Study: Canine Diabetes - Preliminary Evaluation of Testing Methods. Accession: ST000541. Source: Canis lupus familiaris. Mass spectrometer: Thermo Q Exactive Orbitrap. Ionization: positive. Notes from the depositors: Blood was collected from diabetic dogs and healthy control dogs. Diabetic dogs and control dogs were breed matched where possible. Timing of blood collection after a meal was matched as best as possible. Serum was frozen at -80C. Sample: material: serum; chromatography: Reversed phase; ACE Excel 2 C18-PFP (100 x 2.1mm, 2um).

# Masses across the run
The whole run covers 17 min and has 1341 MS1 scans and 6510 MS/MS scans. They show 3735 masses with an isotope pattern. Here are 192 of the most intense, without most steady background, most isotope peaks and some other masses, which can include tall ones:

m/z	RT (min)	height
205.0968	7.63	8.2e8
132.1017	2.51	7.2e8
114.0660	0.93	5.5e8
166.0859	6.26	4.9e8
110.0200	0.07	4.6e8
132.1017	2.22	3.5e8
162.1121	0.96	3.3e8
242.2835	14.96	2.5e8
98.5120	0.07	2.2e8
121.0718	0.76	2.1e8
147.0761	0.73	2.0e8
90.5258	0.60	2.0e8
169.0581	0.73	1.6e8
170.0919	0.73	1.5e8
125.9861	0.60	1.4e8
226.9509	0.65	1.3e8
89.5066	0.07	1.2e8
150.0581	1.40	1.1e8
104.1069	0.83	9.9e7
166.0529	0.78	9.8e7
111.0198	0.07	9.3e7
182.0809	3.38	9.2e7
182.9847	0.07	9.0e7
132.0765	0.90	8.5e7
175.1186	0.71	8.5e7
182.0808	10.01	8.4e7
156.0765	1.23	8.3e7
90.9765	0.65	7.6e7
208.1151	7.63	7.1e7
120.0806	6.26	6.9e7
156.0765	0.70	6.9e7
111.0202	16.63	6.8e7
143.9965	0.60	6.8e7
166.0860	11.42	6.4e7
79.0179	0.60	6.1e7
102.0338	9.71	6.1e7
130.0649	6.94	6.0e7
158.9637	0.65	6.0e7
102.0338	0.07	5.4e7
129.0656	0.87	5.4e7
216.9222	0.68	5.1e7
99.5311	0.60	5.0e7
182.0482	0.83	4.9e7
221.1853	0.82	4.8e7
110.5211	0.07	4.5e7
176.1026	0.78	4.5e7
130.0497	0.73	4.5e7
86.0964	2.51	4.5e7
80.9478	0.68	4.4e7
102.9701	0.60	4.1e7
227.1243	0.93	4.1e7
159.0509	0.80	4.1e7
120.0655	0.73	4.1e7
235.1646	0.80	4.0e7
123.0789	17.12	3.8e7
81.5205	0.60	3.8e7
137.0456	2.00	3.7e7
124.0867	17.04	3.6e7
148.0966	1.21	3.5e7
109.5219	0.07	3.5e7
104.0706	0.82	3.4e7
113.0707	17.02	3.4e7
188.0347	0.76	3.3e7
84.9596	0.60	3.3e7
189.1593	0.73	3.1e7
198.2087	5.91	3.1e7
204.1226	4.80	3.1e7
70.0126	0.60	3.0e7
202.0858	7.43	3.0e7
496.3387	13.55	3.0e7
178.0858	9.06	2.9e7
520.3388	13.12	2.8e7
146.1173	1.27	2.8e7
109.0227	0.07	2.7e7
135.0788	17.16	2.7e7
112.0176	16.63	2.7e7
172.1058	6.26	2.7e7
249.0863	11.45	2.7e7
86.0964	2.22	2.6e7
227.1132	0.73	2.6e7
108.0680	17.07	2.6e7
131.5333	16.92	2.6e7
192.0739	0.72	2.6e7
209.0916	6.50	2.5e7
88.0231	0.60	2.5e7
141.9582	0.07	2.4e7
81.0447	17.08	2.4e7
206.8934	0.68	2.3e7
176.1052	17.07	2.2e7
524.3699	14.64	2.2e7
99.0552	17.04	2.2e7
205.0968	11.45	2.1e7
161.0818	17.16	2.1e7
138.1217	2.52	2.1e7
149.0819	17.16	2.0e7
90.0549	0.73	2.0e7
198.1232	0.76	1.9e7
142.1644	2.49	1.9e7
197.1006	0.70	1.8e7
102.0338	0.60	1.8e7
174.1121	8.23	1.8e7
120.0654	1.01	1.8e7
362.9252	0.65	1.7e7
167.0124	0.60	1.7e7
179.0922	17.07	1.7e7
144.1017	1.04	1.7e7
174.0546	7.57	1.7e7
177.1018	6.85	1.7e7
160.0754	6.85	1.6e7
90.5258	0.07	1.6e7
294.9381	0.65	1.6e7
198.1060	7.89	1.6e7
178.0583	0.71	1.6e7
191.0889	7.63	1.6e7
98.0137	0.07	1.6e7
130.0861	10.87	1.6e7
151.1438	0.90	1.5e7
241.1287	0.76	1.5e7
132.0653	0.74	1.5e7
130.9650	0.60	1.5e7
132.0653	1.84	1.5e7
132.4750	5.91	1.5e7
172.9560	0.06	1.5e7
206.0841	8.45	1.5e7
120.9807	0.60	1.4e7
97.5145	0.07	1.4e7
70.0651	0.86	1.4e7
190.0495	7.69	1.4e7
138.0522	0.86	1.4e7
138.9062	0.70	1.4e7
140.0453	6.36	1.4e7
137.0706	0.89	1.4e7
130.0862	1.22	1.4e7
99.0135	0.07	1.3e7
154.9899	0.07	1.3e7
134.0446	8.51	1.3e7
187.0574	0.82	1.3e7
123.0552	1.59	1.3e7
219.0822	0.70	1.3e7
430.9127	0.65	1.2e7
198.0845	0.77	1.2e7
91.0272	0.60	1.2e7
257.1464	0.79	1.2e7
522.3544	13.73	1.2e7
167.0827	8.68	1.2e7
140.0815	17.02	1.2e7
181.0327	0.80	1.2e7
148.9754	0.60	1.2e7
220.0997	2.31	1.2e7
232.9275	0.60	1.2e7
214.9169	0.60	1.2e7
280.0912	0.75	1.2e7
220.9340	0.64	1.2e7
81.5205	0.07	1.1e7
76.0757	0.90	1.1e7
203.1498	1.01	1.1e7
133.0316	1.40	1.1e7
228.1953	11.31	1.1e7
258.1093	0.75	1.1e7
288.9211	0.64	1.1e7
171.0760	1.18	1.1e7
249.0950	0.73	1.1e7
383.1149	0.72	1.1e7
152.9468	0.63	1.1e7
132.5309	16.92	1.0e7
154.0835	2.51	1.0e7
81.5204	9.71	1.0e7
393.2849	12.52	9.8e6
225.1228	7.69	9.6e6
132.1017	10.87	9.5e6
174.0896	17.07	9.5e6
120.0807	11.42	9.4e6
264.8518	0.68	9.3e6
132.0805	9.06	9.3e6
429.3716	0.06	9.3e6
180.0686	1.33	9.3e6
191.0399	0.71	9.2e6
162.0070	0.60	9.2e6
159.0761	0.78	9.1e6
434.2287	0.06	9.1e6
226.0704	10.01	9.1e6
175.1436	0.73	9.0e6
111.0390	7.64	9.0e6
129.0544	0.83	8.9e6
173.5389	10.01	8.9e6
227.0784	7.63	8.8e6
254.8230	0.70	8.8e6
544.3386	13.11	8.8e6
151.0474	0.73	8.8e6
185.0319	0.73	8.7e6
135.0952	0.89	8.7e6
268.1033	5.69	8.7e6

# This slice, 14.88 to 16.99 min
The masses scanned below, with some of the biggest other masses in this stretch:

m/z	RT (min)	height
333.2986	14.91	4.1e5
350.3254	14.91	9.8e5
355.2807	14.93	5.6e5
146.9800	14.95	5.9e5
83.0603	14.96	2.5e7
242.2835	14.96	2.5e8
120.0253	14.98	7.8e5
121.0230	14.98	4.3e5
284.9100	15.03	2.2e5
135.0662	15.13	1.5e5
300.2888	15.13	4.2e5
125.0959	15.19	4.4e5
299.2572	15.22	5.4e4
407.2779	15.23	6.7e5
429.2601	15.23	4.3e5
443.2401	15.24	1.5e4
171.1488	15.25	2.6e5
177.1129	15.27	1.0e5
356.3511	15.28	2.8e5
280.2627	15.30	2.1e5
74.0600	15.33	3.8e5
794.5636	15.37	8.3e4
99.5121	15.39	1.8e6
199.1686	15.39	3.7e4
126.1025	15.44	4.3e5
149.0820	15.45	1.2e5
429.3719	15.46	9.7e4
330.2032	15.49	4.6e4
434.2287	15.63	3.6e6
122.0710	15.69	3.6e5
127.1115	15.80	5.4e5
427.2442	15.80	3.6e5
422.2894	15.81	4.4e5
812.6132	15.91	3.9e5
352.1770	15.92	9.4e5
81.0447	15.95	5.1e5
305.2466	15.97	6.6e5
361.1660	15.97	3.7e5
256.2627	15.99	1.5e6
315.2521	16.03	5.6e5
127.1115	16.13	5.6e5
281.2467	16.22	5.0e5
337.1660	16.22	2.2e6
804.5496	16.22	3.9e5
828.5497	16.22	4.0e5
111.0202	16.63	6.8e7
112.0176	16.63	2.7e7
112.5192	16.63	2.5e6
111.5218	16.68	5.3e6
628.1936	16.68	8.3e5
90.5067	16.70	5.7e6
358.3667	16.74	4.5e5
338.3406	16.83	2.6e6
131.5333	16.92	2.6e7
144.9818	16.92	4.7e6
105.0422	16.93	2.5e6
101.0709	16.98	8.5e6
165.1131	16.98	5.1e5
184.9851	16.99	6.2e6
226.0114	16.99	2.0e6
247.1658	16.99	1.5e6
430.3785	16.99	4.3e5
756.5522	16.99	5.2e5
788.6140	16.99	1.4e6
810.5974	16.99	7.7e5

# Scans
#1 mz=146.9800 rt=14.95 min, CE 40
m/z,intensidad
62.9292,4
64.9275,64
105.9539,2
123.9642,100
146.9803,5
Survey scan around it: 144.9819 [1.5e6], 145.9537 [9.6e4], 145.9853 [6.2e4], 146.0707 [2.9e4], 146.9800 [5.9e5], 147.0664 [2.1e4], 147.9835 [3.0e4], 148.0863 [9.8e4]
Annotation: Reads as inorganic or metal-containing ion.

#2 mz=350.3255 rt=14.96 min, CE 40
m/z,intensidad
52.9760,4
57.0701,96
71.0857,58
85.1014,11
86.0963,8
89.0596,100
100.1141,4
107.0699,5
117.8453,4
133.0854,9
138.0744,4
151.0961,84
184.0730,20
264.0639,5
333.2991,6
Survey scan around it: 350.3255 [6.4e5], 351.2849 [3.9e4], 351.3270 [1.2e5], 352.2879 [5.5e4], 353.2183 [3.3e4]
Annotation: Tentatively 2-[2-(2-tridecoxyethoxy)ethoxy]ethanol, CCCCCCCCCCCCCOCCOCCOCCO or a related isomer (C19H40O4, [M+NH4]+).
Peaks: 57.0701 C4H9+; 71.0857 C5H11+; 85.1014 C6H13+; 107.0699 C4H11O3+; 151.0961 C6H15O4+ (loss of C13H29N); 333.2991 C19H41O4+ (loss of NH3)

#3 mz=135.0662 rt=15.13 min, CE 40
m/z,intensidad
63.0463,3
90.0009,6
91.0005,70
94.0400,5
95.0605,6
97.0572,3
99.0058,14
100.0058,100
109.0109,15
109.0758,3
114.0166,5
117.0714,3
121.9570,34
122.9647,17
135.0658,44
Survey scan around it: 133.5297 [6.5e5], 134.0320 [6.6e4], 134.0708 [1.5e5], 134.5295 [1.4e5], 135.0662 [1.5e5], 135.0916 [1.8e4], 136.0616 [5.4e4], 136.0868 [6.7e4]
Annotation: Tentative composition C6H7N4+. This spectrum alone may not be enough to confirm it. Much of the strong signal is not assigned to this ion. The spectrum may be mixed.

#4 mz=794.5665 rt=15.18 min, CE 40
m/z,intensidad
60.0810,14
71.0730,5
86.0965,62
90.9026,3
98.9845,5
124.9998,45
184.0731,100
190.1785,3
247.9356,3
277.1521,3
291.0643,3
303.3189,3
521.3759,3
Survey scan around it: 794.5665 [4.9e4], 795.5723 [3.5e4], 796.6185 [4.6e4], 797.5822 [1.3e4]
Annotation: Tentative composition C45H81NO8P+.
Peaks: 60.0810 C3H10N+; 86.0965 C5H12N+; 98.9845 H4O4P+; 124.9998 C2H6O4P+; 184.0731 C5H15NO4P+

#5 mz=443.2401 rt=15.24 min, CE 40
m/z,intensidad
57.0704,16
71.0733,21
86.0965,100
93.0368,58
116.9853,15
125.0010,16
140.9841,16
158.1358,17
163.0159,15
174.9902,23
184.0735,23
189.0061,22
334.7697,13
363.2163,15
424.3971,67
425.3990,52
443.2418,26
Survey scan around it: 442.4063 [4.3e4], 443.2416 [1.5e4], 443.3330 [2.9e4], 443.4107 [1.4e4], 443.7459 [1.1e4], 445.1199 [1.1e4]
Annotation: Unassigned. The spectrum may be mixed.

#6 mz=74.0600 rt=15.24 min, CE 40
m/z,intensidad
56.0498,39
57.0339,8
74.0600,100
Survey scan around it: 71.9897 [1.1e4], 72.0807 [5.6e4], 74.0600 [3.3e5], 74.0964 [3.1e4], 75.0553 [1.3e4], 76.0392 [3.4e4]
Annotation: Tentatively Aminoacetone, CC(=O)CN (C3H7NO, [M+H]+).
Ranked candidates for C3H7NO [M+H]+: Aminoacetone, CC(=O)CN: 0.52; not listed: 0.48
Peaks: 56.0498 C3H6N+ (loss of H2O); 57.0339 C3H5O+ (loss of NH3); 74.0600 C3H8NO+ (precursor)

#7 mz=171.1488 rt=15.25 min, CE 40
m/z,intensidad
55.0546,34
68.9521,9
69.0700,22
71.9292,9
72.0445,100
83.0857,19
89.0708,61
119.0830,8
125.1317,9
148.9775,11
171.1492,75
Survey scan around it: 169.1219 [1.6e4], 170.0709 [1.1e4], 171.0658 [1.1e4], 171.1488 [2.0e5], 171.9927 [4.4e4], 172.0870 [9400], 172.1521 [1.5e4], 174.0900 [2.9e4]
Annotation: Likely formula C9H18N2O ([M+H]+, ion C9H19N2O+).
Ranked candidates for C9H18N2O [M+H]+: 3-Cyclohexyl-1,1-dimethylurea, CN(C)C(=O)NC1CCCCC1: 0.27; not listed: 0.73
Peaks: 55.0546 C4H7+ (loss of C5H12N2O); 69.0700 C5H9+ (loss of C4H10N2O); 72.0445 C3H6NO+ (loss of C6H13N); 83.0857 C6H11+ (loss of C3H8N2O); 89.0708 C3H9N2O+ (loss of C6H10); 171.1492 C9H19N2O+ (precursor)

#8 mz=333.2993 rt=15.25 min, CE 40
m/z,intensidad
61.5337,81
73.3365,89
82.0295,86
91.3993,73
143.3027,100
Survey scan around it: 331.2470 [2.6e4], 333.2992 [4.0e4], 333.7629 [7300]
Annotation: This mass peaks at the same time as that of scan 2, and together they fit one molecule, C19H40O4, as [M+NH4]+ there and [M+H]+ here. So this ion is probably C19H41O4+.

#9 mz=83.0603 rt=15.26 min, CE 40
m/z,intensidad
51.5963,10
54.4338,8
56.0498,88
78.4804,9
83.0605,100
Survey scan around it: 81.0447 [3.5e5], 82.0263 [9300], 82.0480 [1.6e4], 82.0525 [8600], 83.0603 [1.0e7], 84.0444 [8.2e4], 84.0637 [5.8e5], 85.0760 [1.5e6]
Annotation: Likely formula C4H6N2 ([M+H]+, ion C4H7N2+). A better scan would help confirm this.
Ranked candidates for C4H6N2 [M+H]+: Fomepizole, Cc1cn[nH]c1: 0.14; 2-(aziridin-1-yl)acetonitrile, N#CCN1CC1: 0.06; 2-aminobut-3-enenitrile, C=CC(N)C#N: 0.06; 4-methylimidazole, Cc1cnc[nH]1: 0.03; not listed: 0.71
Peaks: 56.0498 C3H6N+ (loss of HCN); 83.0605 C4H7N2+ (precursor)

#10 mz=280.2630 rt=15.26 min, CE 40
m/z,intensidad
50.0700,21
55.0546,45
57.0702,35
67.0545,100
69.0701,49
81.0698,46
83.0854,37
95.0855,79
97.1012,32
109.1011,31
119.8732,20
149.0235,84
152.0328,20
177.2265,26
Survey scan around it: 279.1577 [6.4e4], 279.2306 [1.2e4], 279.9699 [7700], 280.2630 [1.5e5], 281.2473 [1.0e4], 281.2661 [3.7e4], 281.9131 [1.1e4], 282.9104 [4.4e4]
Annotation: Composition C18H34NO+; not identified further.
Peaks: 55.0546 C4H7+; 57.0702 C4H9+; 67.0545 C5H7+; 69.0701 C5H9+; 81.0698 C6H9+ (loss of C12H25NO); 83.0854 C6H11+ (loss of C12H23NO); 95.0855 C7H11+ (loss of C11H23NO); 97.1012 C7H13+ (loss of C11H21NO); 109.1011 C8H13+ (loss of C10H21NO)

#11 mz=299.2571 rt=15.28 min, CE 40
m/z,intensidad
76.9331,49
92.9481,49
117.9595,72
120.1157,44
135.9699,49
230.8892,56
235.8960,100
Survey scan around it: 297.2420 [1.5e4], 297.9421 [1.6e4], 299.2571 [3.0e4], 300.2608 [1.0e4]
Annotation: Tentative composition C18H35O3+. A better scan would help confirm this. Much of the strong signal is not assigned to this ion.

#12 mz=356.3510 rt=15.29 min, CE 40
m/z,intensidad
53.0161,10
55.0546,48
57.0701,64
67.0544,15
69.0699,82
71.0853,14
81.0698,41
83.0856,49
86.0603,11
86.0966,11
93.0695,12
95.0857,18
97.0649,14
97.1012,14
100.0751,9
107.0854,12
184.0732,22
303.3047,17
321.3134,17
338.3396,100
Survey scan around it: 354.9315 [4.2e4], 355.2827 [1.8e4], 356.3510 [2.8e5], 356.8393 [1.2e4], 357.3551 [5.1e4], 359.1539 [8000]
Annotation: Likely formula C22H45NO2 ([M+H]+, ion C22H46NO2+).
Peaks: 55.0546 C4H7+; 57.0701 C4H9+; 67.0544 C5H7+; 69.0699 C5H9+; 71.0853 C5H11+; 81.0698 C6H9+; 83.0856 C6H11+; 86.0603 C4H8NO+; 86.0966 C5H12N+; 93.0695 C7H9+; 95.0857 C7H11+; 97.0649 C6H9O+; 97.1012 C7H13+; 100.0751 C5H10NO+; 107.0854 C8H11+; 303.3047 C22H39+ (loss of 2 H2O + NH3)

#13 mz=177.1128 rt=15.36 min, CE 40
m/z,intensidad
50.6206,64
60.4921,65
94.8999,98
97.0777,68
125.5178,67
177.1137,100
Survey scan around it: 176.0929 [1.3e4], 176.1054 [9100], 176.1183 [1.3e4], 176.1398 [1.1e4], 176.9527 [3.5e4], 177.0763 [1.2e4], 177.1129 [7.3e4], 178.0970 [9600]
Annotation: Tentative composition C9H13N4+. Another ion of the same compound would help confirm this. Much of the strong signal is not assigned to this ion.

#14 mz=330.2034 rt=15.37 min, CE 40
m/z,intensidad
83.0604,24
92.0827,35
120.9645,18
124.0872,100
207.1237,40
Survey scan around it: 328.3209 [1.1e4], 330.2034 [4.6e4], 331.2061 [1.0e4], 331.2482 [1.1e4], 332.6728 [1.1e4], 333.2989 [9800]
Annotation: No confident match or formula.

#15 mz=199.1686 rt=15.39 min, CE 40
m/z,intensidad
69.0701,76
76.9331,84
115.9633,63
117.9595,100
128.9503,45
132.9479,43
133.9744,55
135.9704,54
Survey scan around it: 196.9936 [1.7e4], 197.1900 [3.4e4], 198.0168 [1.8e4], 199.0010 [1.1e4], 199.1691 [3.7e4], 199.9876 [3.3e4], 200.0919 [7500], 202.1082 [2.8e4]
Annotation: Likely formula C12H22O2 ([M+H]+, ion C12H23O2+). Much of the strong signal is not assigned to this ion.

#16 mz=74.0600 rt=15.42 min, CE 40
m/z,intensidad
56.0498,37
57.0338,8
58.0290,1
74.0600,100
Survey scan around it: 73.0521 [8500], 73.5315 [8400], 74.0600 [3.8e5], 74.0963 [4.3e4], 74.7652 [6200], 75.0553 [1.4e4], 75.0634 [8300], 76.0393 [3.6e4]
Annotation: Likely formula C3H7NO ([M+H]+, ion C3H8NO+).
Ranked candidates for C3H7NO [M+H]+: Aminoacetone, CC(=O)CN: 0.27; Acetone oxime, CC(C)=NO: 0.06; N-Methylacetamide, CNC(C)=O: 0.03; 3-Aminopropanal, NCCC=O: 0.03; not listed: 0.61
Peaks: 56.0498 C3H6N+ (loss of H2O); 57.0338 C3H5O+ (loss of NH3); 74.0600 C3H8NO+ (precursor)

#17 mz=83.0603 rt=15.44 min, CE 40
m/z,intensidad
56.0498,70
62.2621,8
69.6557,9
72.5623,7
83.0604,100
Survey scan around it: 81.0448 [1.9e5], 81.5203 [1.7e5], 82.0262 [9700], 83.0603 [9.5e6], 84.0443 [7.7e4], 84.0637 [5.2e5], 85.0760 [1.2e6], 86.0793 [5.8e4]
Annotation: Composition C4H7N2+; not identified further. A better scan would help confirm this.
Ranked candidates for C4H6N2 [M+H]+: Fomepizole, Cc1cn[nH]c1: 0.19; 1-Methylimidazole, Cn1ccnc1: 0.05; not listed: 0.76
Peaks: 56.0498 C3H6N+ (loss of HCN); 83.0604 C4H7N2+ (precursor)

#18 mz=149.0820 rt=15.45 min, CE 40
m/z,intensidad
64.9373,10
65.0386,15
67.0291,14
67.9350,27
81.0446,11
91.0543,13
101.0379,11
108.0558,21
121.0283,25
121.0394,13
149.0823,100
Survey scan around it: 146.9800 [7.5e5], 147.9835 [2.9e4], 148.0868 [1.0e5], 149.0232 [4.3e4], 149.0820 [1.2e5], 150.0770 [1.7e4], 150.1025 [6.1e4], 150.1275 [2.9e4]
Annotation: Tentative composition C7H9N4+.

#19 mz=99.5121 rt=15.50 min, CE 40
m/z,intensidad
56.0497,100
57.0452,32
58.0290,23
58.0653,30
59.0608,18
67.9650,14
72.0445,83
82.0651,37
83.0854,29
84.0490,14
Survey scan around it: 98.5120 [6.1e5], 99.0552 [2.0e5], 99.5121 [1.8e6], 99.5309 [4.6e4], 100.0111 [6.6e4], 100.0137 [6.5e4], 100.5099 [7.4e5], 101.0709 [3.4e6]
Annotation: Unknown.

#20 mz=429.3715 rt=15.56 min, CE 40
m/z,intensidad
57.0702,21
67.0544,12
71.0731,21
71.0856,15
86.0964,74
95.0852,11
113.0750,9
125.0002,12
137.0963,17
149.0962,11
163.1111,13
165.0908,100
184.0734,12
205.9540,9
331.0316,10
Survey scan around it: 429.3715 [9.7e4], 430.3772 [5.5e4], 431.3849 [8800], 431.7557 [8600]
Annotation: No annotation.

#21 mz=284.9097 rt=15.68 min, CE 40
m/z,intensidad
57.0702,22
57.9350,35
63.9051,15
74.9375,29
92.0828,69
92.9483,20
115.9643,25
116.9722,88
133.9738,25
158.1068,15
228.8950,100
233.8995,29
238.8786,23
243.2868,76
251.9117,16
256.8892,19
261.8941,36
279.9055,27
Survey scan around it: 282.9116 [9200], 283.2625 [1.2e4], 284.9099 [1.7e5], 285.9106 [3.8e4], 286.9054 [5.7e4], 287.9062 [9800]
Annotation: Reads as inorganic or metal-containing ion.

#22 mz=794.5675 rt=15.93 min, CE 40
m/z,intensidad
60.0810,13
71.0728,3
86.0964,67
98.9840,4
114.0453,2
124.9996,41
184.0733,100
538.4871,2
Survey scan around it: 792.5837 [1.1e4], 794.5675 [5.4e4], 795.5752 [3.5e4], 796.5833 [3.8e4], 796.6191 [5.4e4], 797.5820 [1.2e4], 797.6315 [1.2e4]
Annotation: Tentative composition C45H81NO8P+.
Peaks: 60.0810 C3H10N+; 86.0964 C5H12N+; 124.9996 C2H6O4P+; 184.0733 C5H15NO4P+

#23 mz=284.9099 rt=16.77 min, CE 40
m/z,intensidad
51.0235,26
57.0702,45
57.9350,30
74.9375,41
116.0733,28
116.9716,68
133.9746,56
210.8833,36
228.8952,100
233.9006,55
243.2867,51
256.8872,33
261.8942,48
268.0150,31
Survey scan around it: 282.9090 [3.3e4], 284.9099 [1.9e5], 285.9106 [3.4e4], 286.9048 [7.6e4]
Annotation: Reads as inorganic or metal-containing ion.

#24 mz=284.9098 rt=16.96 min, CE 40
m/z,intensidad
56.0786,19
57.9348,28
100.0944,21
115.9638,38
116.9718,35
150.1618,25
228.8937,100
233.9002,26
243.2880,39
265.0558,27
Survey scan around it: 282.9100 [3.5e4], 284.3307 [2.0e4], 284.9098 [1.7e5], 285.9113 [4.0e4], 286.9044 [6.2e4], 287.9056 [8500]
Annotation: Reads as inorganic or metal-containing ion. A better scan would help confirm this.

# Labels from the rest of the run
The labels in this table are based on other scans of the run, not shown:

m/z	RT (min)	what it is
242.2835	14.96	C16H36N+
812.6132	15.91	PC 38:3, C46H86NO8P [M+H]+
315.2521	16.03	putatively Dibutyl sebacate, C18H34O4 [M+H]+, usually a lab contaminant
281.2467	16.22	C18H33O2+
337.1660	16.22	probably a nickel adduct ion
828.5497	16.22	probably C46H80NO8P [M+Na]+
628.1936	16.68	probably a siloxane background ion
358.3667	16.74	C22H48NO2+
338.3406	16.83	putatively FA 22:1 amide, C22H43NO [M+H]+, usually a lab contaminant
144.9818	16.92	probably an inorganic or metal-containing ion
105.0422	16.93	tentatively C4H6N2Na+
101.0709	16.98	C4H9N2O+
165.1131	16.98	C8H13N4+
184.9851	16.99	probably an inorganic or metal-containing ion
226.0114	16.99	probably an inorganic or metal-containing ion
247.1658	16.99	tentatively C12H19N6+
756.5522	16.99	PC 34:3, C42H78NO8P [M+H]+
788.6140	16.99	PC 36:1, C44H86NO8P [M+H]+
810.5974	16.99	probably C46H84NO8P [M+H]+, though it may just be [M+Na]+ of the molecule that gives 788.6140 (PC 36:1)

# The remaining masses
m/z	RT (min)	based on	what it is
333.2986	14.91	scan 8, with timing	probably [M+H]+ of the molecule that gives 350.3254 (tentatively 2-[2-(2-tridecoxyethoxy)ethoxy]ethanol or an isomer), usually a lab contaminant
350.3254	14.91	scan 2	tentatively 2-[2-(2-tridecoxyethoxy)ethoxy]ethanol or an isomer, C19H40O4 [M+NH4]+, usually a lab contaminant
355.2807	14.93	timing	probably [M+Na]+ of the molecule that gives 350.3254 (tentatively 2-[2-(2-tridecoxyethoxy)ethoxy]ethanol or an isomer), usually a lab contaminant
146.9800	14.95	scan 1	probably an inorganic or metal-containing ion
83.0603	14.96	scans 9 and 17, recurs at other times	probably C4H6N2 [M+H]+ (perhaps background, or a peak's tail)
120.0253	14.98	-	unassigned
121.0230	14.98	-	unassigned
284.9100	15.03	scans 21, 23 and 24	probably an inorganic or metal-containing ion
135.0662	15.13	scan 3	tentatively C6H7N4+ (the spectrum may be mixed)
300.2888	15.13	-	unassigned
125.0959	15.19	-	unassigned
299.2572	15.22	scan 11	tentatively C18H35O3+ (the spectrum may be mixed)
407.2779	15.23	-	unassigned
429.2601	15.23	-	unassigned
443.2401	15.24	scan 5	unassigned
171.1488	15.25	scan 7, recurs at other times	probably C9H18N2O [M+H]+ (perhaps background, or a peak's tail)
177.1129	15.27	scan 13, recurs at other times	tentatively C9H13N4+ (the spectrum may be mixed) (perhaps background, or a peak's tail)
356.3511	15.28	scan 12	probably C22H45NO2 [M+H]+
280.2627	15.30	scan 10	C18H34NO+
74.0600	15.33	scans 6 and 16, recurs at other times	tentatively Aminoacetone, C3H7NO [M+H]+ (perhaps background, or a peak's tail)
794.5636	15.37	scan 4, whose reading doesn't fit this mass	unassigned
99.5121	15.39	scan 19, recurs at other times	unassigned (perhaps background, or a peak's tail)
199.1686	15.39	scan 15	probably C12H22O2 [M+H]+ (the spectrum may be mixed)
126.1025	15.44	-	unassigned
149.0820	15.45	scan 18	tentatively C7H9N4+
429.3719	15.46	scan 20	unassigned
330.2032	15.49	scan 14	unassigned
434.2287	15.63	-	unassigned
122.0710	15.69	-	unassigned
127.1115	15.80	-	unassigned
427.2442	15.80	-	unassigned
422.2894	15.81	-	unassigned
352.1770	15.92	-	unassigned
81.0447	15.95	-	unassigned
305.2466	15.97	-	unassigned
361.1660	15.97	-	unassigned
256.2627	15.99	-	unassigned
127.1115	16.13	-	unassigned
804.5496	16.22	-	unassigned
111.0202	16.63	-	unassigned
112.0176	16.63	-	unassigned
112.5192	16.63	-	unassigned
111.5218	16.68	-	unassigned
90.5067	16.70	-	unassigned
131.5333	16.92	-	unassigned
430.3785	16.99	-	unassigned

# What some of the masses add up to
- At 14.91 min, 3 masses probably come from one molecule, tentatively 2-[2-(2-tridecoxyethoxy)ethoxy]ethanol or an isomer (C19H40O4), usually a lab contaminant: 350.3254 [M+NH4]+, 333.2986 [M+H]+ and 355.2807 [M+Na]+.